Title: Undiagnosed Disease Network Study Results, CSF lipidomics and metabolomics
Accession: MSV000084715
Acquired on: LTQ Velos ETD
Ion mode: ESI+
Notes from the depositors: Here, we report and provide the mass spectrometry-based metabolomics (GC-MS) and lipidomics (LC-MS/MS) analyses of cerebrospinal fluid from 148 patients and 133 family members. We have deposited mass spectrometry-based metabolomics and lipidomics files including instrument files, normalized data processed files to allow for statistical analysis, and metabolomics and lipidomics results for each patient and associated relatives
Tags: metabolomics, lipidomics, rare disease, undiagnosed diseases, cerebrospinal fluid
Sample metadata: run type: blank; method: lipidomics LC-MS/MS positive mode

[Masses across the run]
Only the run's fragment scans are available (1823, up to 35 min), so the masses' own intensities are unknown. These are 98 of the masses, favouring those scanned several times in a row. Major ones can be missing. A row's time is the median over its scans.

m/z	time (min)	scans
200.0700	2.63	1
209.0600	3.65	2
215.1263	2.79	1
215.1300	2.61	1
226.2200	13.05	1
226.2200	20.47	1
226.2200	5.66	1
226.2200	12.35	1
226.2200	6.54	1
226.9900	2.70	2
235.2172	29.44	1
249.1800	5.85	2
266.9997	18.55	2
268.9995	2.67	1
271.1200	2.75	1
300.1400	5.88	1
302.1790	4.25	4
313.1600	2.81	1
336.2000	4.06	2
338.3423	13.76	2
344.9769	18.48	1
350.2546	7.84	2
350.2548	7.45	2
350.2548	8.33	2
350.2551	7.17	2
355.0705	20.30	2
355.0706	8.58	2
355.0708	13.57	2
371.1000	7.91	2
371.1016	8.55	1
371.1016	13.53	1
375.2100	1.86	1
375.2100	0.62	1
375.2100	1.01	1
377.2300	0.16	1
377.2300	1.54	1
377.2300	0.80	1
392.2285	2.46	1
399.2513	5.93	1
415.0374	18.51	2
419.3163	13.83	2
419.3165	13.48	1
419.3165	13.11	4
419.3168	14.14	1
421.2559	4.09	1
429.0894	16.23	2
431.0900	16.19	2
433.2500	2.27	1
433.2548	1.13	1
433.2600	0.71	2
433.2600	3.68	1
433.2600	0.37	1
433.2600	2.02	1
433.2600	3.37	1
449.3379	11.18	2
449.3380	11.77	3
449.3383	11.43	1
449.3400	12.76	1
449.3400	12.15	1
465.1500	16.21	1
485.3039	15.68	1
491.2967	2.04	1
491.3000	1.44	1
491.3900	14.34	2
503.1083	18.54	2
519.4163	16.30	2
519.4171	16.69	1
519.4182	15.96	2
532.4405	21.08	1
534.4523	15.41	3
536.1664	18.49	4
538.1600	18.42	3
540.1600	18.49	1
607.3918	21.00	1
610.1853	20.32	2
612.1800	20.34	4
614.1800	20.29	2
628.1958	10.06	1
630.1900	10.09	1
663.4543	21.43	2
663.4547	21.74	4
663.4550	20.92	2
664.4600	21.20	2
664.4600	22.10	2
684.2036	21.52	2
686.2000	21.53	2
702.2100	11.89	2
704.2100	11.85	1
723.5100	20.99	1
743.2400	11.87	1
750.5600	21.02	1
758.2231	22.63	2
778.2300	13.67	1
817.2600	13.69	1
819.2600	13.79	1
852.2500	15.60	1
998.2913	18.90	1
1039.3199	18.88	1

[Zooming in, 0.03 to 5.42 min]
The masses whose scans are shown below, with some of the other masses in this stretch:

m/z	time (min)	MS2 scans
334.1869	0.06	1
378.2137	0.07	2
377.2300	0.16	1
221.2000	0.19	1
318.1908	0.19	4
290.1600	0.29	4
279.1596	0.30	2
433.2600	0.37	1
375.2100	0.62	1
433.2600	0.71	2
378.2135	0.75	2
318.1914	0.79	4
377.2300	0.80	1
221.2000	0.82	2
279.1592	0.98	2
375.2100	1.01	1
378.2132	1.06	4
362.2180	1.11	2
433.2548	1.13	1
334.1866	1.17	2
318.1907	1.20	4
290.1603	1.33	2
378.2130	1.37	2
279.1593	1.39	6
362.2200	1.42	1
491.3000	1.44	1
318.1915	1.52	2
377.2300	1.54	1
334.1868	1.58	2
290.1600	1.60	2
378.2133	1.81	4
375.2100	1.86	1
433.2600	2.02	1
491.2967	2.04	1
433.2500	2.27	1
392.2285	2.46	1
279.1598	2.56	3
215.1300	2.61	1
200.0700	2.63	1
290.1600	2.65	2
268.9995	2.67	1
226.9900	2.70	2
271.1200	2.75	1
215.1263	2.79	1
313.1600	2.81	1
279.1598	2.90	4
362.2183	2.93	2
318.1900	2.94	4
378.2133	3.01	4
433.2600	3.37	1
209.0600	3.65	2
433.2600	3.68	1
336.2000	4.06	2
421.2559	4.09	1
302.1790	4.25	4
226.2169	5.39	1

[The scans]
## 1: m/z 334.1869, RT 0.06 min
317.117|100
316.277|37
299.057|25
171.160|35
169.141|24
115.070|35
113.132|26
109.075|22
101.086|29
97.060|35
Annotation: Fragments with one fitting formula: 113.132 C8H17+.

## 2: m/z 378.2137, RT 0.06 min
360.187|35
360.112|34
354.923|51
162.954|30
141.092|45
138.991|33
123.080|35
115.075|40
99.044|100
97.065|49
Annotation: Best ion formula, uncertain: C17H32NO8+. A better scan would help confirm this. (p = 0.75).
Peaks:
97.065 = C6H9O+
99.044 = C5H7O2+
115.075 = C6H11O2+
123.080 = C8H11O+
141.092 = C8H13O2+

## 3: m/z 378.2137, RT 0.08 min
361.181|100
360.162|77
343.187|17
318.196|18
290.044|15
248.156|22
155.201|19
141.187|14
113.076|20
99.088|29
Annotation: Best ion formula, uncertain: C17H32NO8+. A better scan would help confirm this.

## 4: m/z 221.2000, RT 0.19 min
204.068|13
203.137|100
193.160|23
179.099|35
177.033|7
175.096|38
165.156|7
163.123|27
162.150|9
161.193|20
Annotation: Fragments with one fitting formula: 162.150 C8H20NO2+.

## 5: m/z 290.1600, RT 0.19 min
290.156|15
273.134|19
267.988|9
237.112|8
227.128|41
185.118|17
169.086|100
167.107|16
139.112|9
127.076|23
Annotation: Ion C13H24NO6+, likely [M+NH4]+ of C13H20O6; structure open. (p = 0.90).
Peaks:
127.076 = C7H11O2+ (loss of C6H13NO4)
139.112 = C9H15O+ (loss of C4H9NO5)
167.107 = C10H15O2+ (loss of C3H9NO4)
169.086 = C9H13O3+ (loss of C4H11NO3)
185.118 = C10H17O3+ (loss of C3H7NO3)
227.128 = C12H19O4+ (loss of CH5NO2)
237.112 = C13H17O4+ (loss of 2 H2O + NH3)
273.134 = C13H21O6+ (loss of NH3)
Structure candidates for C13H20O6 [M+NH4]+, most likely first:
6,8-dioxotridecanedioic acid, O=C(O)CCCCC(=O)CC(=O)CCCCC(=O)O: 5%
CCC1CC(=O)OC(C)CC(=O)OC(C)CC(=O)O1: 3%
CC(C)(CC(=O)CC(=O)CC(C)(C)C(=O)O)C(=O)O (in silico): 3%
none of these: 89%

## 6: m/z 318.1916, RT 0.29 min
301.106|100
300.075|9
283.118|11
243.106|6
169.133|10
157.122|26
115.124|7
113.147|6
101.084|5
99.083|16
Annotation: The ion is C15H28NO6+. A better scan would help confirm this. Much of the strong signal is not assigned to this ion.

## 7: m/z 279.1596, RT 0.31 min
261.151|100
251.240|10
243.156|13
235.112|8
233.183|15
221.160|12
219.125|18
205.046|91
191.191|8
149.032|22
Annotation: Best ion formula, uncertain: C16H23O4+.

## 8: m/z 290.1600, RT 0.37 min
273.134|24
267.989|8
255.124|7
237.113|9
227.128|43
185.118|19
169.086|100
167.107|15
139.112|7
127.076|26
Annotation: Ion C13H24NO6+, likely [M+NH4]+ of C13H20O6; structure open. (p = 0.90).
Peaks:
127.076 = C7H11O2+ (loss of C6H13NO4)
139.112 = C9H15O+ (loss of C4H9NO5)
167.107 = C10H15O2+ (loss of C3H9NO4)
169.086 = C9H13O3+ (loss of C4H11NO3)
185.118 = C10H17O3+ (loss of C3H7NO3)
227.128 = C12H19O4+ (loss of CH5NO2)
237.113 = C13H17O4+ (loss of 2 H2O + NH3)
255.124 = C13H19O5+ (loss of H2O + NH3)
273.134 = C13H21O6+ (loss of NH3)
Structure candidates for C13H20O6 [M+NH4]+, most likely first:
6,8-dioxotridecanedioic acid, O=C(O)CCCCC(=O)CC(=O)CCCCC(=O)O: 5%
CCC1CC(=O)OC(C)CC(=O)OC(C)CC(=O)O1: 3%
CC(C)(CC(=O)CC(=O)CC(C)(C)C(=O)O)C(=O)O (in silico): 3%
none of these: 89%

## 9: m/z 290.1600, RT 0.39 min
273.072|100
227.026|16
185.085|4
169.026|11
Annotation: The ion is C13H24NO6+. A better scan would help confirm this. Much of the strong signal is not assigned to this ion.

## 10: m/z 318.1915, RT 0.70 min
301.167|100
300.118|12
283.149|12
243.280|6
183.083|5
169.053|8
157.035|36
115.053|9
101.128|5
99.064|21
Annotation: Ion C15H28NO6+, likely [M+NH4]+ of C15H24O6; structure open. A better scan would help confirm this. (p = 0.87).
Peaks:
115.053 = C9H7+
301.167 = C15H25O6+ (loss of NH3)

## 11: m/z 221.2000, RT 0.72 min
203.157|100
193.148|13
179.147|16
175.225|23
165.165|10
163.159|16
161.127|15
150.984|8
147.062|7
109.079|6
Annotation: Unknown.

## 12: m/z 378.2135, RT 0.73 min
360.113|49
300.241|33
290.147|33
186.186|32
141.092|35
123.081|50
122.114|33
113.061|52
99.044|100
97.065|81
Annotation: The ion is C17H32NO8+. A better scan would help confirm this. (p = 0.94).
Peaks:
97.065 = C6H9O+
99.044 = C5H7O2+
113.061 = C6H9O2+
123.081 = C8H11O+
141.092 = C8H13O2+
186.186 = C11H24NO+ (loss of C6H8O7)

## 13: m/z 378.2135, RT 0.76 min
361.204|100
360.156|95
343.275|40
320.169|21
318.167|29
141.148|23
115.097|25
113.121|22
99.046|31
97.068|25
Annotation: The ion is C17H32NO8+. A better scan would help confirm this.

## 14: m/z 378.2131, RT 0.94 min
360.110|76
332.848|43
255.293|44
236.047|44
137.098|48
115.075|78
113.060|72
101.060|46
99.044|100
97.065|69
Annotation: Ion C17H32NO8+, likely [M+NH4]+ of C17H28O8; structure open. A better scan would help confirm this. (p = 0.86).
Peaks:
97.065 = C6H9O+
99.044 = C5H7O2+
101.060 = C5H9O2+
113.060 = C6H9O2+
115.075 = C6H11O2+
137.098 = C9H13O+
Structure candidates for C17H28O8 [M+NH4]+, most likely first:
C(OCC(COCC1CO1)(COCC1CO1)COCC1CO1)C1CO1: 34%
CCC(=O)OCC(COC(=O)CC)(COC(=O)CC)COC(=O)CC: 5%
none of these: 61%

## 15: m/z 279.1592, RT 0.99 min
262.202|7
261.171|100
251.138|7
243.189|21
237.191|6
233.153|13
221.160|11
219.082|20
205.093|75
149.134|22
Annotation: Mass differences fit CH2O2 to 233.153. Fragments with one fitting formula: 149.134 C11H17+.

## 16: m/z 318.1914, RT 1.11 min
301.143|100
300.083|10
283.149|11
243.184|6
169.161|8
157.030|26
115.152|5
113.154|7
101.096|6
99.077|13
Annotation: The ion is C15H28NO6+. A better scan would help confirm this. Much of the strong signal is not assigned to this ion.

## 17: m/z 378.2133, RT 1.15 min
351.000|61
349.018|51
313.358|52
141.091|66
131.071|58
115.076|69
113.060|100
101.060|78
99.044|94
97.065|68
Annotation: Best ion formula, uncertain: C17H32NO8+. This spectrum alone may not be enough to confirm it. (p = 0.56).
Peaks:
97.065 = C6H9O+
99.044 = C5H7O2+
101.060 = C5H9O2+
113.060 = C6H9O2+
115.076 = C6H11O2+
131.071 = C6H11O3+
141.091 = C8H13O2+

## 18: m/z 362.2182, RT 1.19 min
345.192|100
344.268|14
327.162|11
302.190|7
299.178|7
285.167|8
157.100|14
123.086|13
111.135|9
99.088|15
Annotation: Ion C17H32NO7+, likely [M+NH4]+ of C17H28O7; structure open. A better scan would help confirm this. (p = 0.73).
Peaks:
345.192 = C17H29O7+ (loss of NH3)

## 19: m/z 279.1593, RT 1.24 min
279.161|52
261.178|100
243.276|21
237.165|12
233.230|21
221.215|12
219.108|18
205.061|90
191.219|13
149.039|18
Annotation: The ion is C16H23O4+. A better scan would help confirm this. Much of the strong signal is not assigned to this ion.

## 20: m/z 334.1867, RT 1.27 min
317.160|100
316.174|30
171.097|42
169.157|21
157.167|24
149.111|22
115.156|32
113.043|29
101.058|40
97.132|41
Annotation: Mass differences fit NH3 to 317.160.

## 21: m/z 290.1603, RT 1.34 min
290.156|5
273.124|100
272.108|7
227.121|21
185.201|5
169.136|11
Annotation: The ion is C13H24NO6+. A better scan would help confirm this. Much of the strong signal is not assigned to this ion.

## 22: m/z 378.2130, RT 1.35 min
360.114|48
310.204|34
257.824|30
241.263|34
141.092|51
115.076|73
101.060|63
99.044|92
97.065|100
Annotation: Best ion formula, uncertain: C17H32NO8+. A better scan would help confirm this. (p = 0.73).
Peaks:
97.065 = C6H9O+
99.044 = C5H7O2+
101.060 = C5H9O2+
115.076 = C6H11O2+
141.092 = C8H13O2+

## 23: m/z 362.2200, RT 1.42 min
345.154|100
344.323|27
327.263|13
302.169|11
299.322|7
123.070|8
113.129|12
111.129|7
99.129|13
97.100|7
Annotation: Best ion formula, uncertain: C17H32NO7+. A better scan would help confirm this. Much of the strong signal is not assigned to this ion.

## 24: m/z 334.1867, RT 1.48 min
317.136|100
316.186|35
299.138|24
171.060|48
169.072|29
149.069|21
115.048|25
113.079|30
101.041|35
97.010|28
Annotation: Best ion formula, uncertain: C15H28NO7+. A better scan would help confirm this. Much of the strong signal is not assigned to this ion.

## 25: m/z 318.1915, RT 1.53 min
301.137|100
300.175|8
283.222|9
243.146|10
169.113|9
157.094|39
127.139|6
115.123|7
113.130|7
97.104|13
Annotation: The ion is C15H28NO6+. A better scan would help confirm this. Much of the strong signal is not assigned to this ion.

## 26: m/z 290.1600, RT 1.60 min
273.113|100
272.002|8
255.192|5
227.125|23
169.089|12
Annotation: The ion is C13H24NO6+. A better scan would help confirm this. Much of the strong signal is not assigned to this ion.

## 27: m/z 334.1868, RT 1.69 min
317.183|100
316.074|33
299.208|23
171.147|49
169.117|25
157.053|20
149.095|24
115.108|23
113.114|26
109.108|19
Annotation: Best ion formula, uncertain: C15H28NO7+. A better scan would help confirm this.

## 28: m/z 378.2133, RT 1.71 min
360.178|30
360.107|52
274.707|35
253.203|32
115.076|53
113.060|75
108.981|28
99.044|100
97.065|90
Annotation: Best ion formula, uncertain: C17H32NO8+. A better scan would help confirm this. (p = 0.74).
Peaks:
97.065 = C6H9O+
99.044 = C5H7O2+
113.060 = C6H9O2+
115.076 = C6H11O2+

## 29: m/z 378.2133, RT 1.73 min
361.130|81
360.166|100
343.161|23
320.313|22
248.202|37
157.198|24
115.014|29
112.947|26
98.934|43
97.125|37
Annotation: Best ion formula, uncertain: C17H32NO8+. A better scan would help confirm this.

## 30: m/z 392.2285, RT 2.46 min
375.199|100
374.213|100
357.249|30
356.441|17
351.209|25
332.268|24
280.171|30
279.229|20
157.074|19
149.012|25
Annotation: Unassigned.

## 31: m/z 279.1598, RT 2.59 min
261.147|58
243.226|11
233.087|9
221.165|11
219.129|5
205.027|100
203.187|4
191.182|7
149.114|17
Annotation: The ion is C16H23O4+. A better scan would help confirm this. Much of the strong signal is not assigned to this ion.

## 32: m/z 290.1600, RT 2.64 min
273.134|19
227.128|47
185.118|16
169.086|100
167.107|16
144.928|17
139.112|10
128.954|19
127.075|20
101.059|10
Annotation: Ion C13H24NO6+, likely [M+NH4]+ of C13H20O6; structure open. (p = 0.89).
Peaks:
101.059 = C5H9O2+ (loss of C8H15NO4)
127.075 = C7H11O2+ (loss of C6H13NO4)
139.112 = C9H15O+ (loss of C4H9NO5)
167.107 = C10H15O2+ (loss of C3H9NO4)
169.086 = C9H13O3+ (loss of C4H11NO3)
185.118 = C10H17O3+ (loss of C3H7NO3)
227.128 = C12H19O4+ (loss of CH5NO2)
273.134 = C13H21O6+ (loss of NH3)
Structure candidates for C13H20O6 [M+NH4]+, most likely first:
6,8-dioxotridecanedioic acid, O=C(O)CCCCC(=O)CC(=O)CCCCC(=O)O: 5%
CCC1CC(=O)OC(C)CC(=O)OC(C)CC(=O)O1: 3%
CC(C)(CC(=O)CC(=O)CC(C)(C)C(=O)O)C(=O)O (in silico): 3%
none of these: 89%

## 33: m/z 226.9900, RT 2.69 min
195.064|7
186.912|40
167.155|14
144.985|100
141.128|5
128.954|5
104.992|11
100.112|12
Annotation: Probably not a sample metabolite as such: salt cluster ion, C4H7O5Na4+. A better scan would help confirm this. (p = 0.93)

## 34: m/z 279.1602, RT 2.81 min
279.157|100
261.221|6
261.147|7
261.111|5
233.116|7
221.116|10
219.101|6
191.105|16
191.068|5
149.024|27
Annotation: Ion C16H23O4+, likely [M+H]+ of C16H22O4; structure open. (p = 0.74).
Peaks:
149.024 = C8H5O3+ (loss of C8H18O)
219.101 = C13H15O3+ (loss of C3H8O)
221.116 = C13H17O3+ (loss of C3H6O)
233.116 = C14H17O3+ (loss of C2H6O)
261.147 = C16H21O3+ (loss of H2O)
279.157 = C16H23O4+ precursor
Structure candidates for C16H22O4 [M+H]+, most likely first:
Dibutyl phthalate, CCCCOC(=O)c1ccccc1C(=O)OCCCC: 8%
Octyl hydrogen phthalate, CCCCCCCCOC(=O)c1ccccc1C(=O)O: 3%
none of these: 89%

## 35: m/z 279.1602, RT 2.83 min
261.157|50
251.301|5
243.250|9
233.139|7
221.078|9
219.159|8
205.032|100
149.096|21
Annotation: Best ion formula, uncertain: C16H23O4+. A better scan would help confirm this. Much of the strong signal is not assigned to this ion.

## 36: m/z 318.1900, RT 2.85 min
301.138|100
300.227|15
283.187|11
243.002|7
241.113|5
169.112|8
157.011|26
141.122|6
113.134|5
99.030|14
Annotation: The ion is C15H28NO6+. A better scan would help confirm this. Much of the strong signal is not assigned to this ion.

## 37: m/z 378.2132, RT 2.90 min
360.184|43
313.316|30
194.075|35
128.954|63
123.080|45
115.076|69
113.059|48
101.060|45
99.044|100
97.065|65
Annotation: Best ion formula, uncertain: C17H32NO8+. This spectrum alone may not be enough to confirm it. (p = 0.67).
Peaks:
97.065 = C6H9O+
99.044 = C5H7O2+
101.060 = C5H9O2+
113.059 = C6H9O2+
115.076 = C6H11O2+
123.080 = C8H11O+

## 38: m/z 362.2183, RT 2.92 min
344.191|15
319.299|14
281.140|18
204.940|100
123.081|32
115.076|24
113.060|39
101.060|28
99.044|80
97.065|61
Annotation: Best ion formula, uncertain: C17H32NO7+. This spectrum alone may not be enough to confirm it. (p = 0.57).
Peaks:
97.065 = C6H9O+
99.044 = C5H7O2+
101.060 = C5H9O2+
113.060 = C6H9O2+
115.076 = C6H11O2+
123.081 = C8H11O+
281.140 = C15H21O5+

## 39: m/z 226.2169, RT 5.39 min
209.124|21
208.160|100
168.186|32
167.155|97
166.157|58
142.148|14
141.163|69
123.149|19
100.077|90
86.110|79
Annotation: Fragments with one fitting formula: 167.155 C10H19N2+, 141.163 C10H21+.

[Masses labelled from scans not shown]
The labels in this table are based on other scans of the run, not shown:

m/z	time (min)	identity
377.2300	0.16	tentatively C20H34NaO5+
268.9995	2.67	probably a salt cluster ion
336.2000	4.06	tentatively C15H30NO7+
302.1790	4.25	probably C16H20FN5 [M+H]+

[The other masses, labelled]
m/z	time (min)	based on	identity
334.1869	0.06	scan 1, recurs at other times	unassigned (perhaps background, or a peak's tail)
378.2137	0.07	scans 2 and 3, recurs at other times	tentatively C17H32NO8+ (perhaps background, or a peak's tail)
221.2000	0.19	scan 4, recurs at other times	unassigned (perhaps background, or a peak's tail)
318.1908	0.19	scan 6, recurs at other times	probably C15H28NO6+ (the spectrum may be mixed) (perhaps background, or a peak's tail)
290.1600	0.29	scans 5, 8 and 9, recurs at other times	probably C13H20O6 [M+NH4]+ (perhaps background, or a peak's tail)
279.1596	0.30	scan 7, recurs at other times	tentatively C16H23O4+ (perhaps background, or a peak's tail)
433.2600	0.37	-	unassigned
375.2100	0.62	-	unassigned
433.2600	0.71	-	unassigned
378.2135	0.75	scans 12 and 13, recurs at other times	probably C17H32NO8+ (perhaps background, or a peak's tail)
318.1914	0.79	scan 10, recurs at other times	probably C15H24O6 [M+NH4]+ (perhaps background, or a peak's tail)
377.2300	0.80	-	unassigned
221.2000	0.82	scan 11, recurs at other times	unassigned (perhaps background, or a peak's tail)
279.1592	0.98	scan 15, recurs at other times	unassigned (perhaps background, or a peak's tail)
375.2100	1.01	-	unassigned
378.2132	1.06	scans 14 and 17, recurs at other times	probably C17H28O8 [M+NH4]+ (perhaps background, or a peak's tail)
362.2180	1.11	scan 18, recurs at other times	probably C17H28O7 [M+NH4]+ (perhaps background, or a peak's tail)
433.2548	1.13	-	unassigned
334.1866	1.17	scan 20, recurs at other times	unassigned (perhaps background, or a peak's tail)
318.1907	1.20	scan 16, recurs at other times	probably C15H28NO6+ (the spectrum may be mixed) (perhaps background, or a peak's tail)
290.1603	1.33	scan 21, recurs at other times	probably C13H24NO6+ (the spectrum may be mixed) (perhaps background, or a peak's tail)
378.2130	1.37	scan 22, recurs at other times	tentatively C17H32NO8+ (perhaps background, or a peak's tail)
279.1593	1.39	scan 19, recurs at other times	probably C16H23O4+ (the spectrum may be mixed) (perhaps background, or a peak's tail)
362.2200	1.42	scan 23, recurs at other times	tentatively C17H32NO7+ (the spectrum may be mixed) (perhaps background, or a peak's tail)
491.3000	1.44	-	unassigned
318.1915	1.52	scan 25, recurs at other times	probably C15H28NO6+ (the spectrum may be mixed) (perhaps background, or a peak's tail)
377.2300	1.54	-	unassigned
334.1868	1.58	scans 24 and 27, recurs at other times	tentatively C15H28NO7+ (the spectrum may be mixed) (perhaps background, or a peak's tail)
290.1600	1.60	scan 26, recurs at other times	probably C13H24NO6+ (the spectrum may be mixed) (perhaps background, or a peak's tail)
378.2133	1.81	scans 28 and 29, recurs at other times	tentatively C17H32NO8+ (perhaps background, or a peak's tail)
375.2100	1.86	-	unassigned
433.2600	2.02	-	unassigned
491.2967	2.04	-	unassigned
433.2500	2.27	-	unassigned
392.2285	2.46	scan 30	unassigned
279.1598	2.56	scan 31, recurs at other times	probably C16H23O4+ (the spectrum may be mixed) (perhaps background, or a peak's tail)
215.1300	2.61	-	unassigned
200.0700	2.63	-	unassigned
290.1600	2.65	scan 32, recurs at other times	probably C13H20O6 [M+NH4]+ (perhaps background, or a peak's tail)
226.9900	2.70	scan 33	probably a salt cluster ion
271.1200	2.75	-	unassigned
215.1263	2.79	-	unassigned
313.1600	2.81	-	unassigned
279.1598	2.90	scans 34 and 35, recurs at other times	probably C16H22O4 [M+H]+ (perhaps background, or a peak's tail)
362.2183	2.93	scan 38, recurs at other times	tentatively C17H32NO7+ (perhaps background, or a peak's tail)
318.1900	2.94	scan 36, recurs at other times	probably C15H28NO6+ (the spectrum may be mixed) (perhaps background, or a peak's tail)
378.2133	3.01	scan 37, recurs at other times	tentatively C17H32NO8+ (perhaps background, or a peak's tail)
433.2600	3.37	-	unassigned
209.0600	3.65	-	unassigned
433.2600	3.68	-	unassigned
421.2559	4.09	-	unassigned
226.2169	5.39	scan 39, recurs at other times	unassigned (perhaps background, or a peak's tail)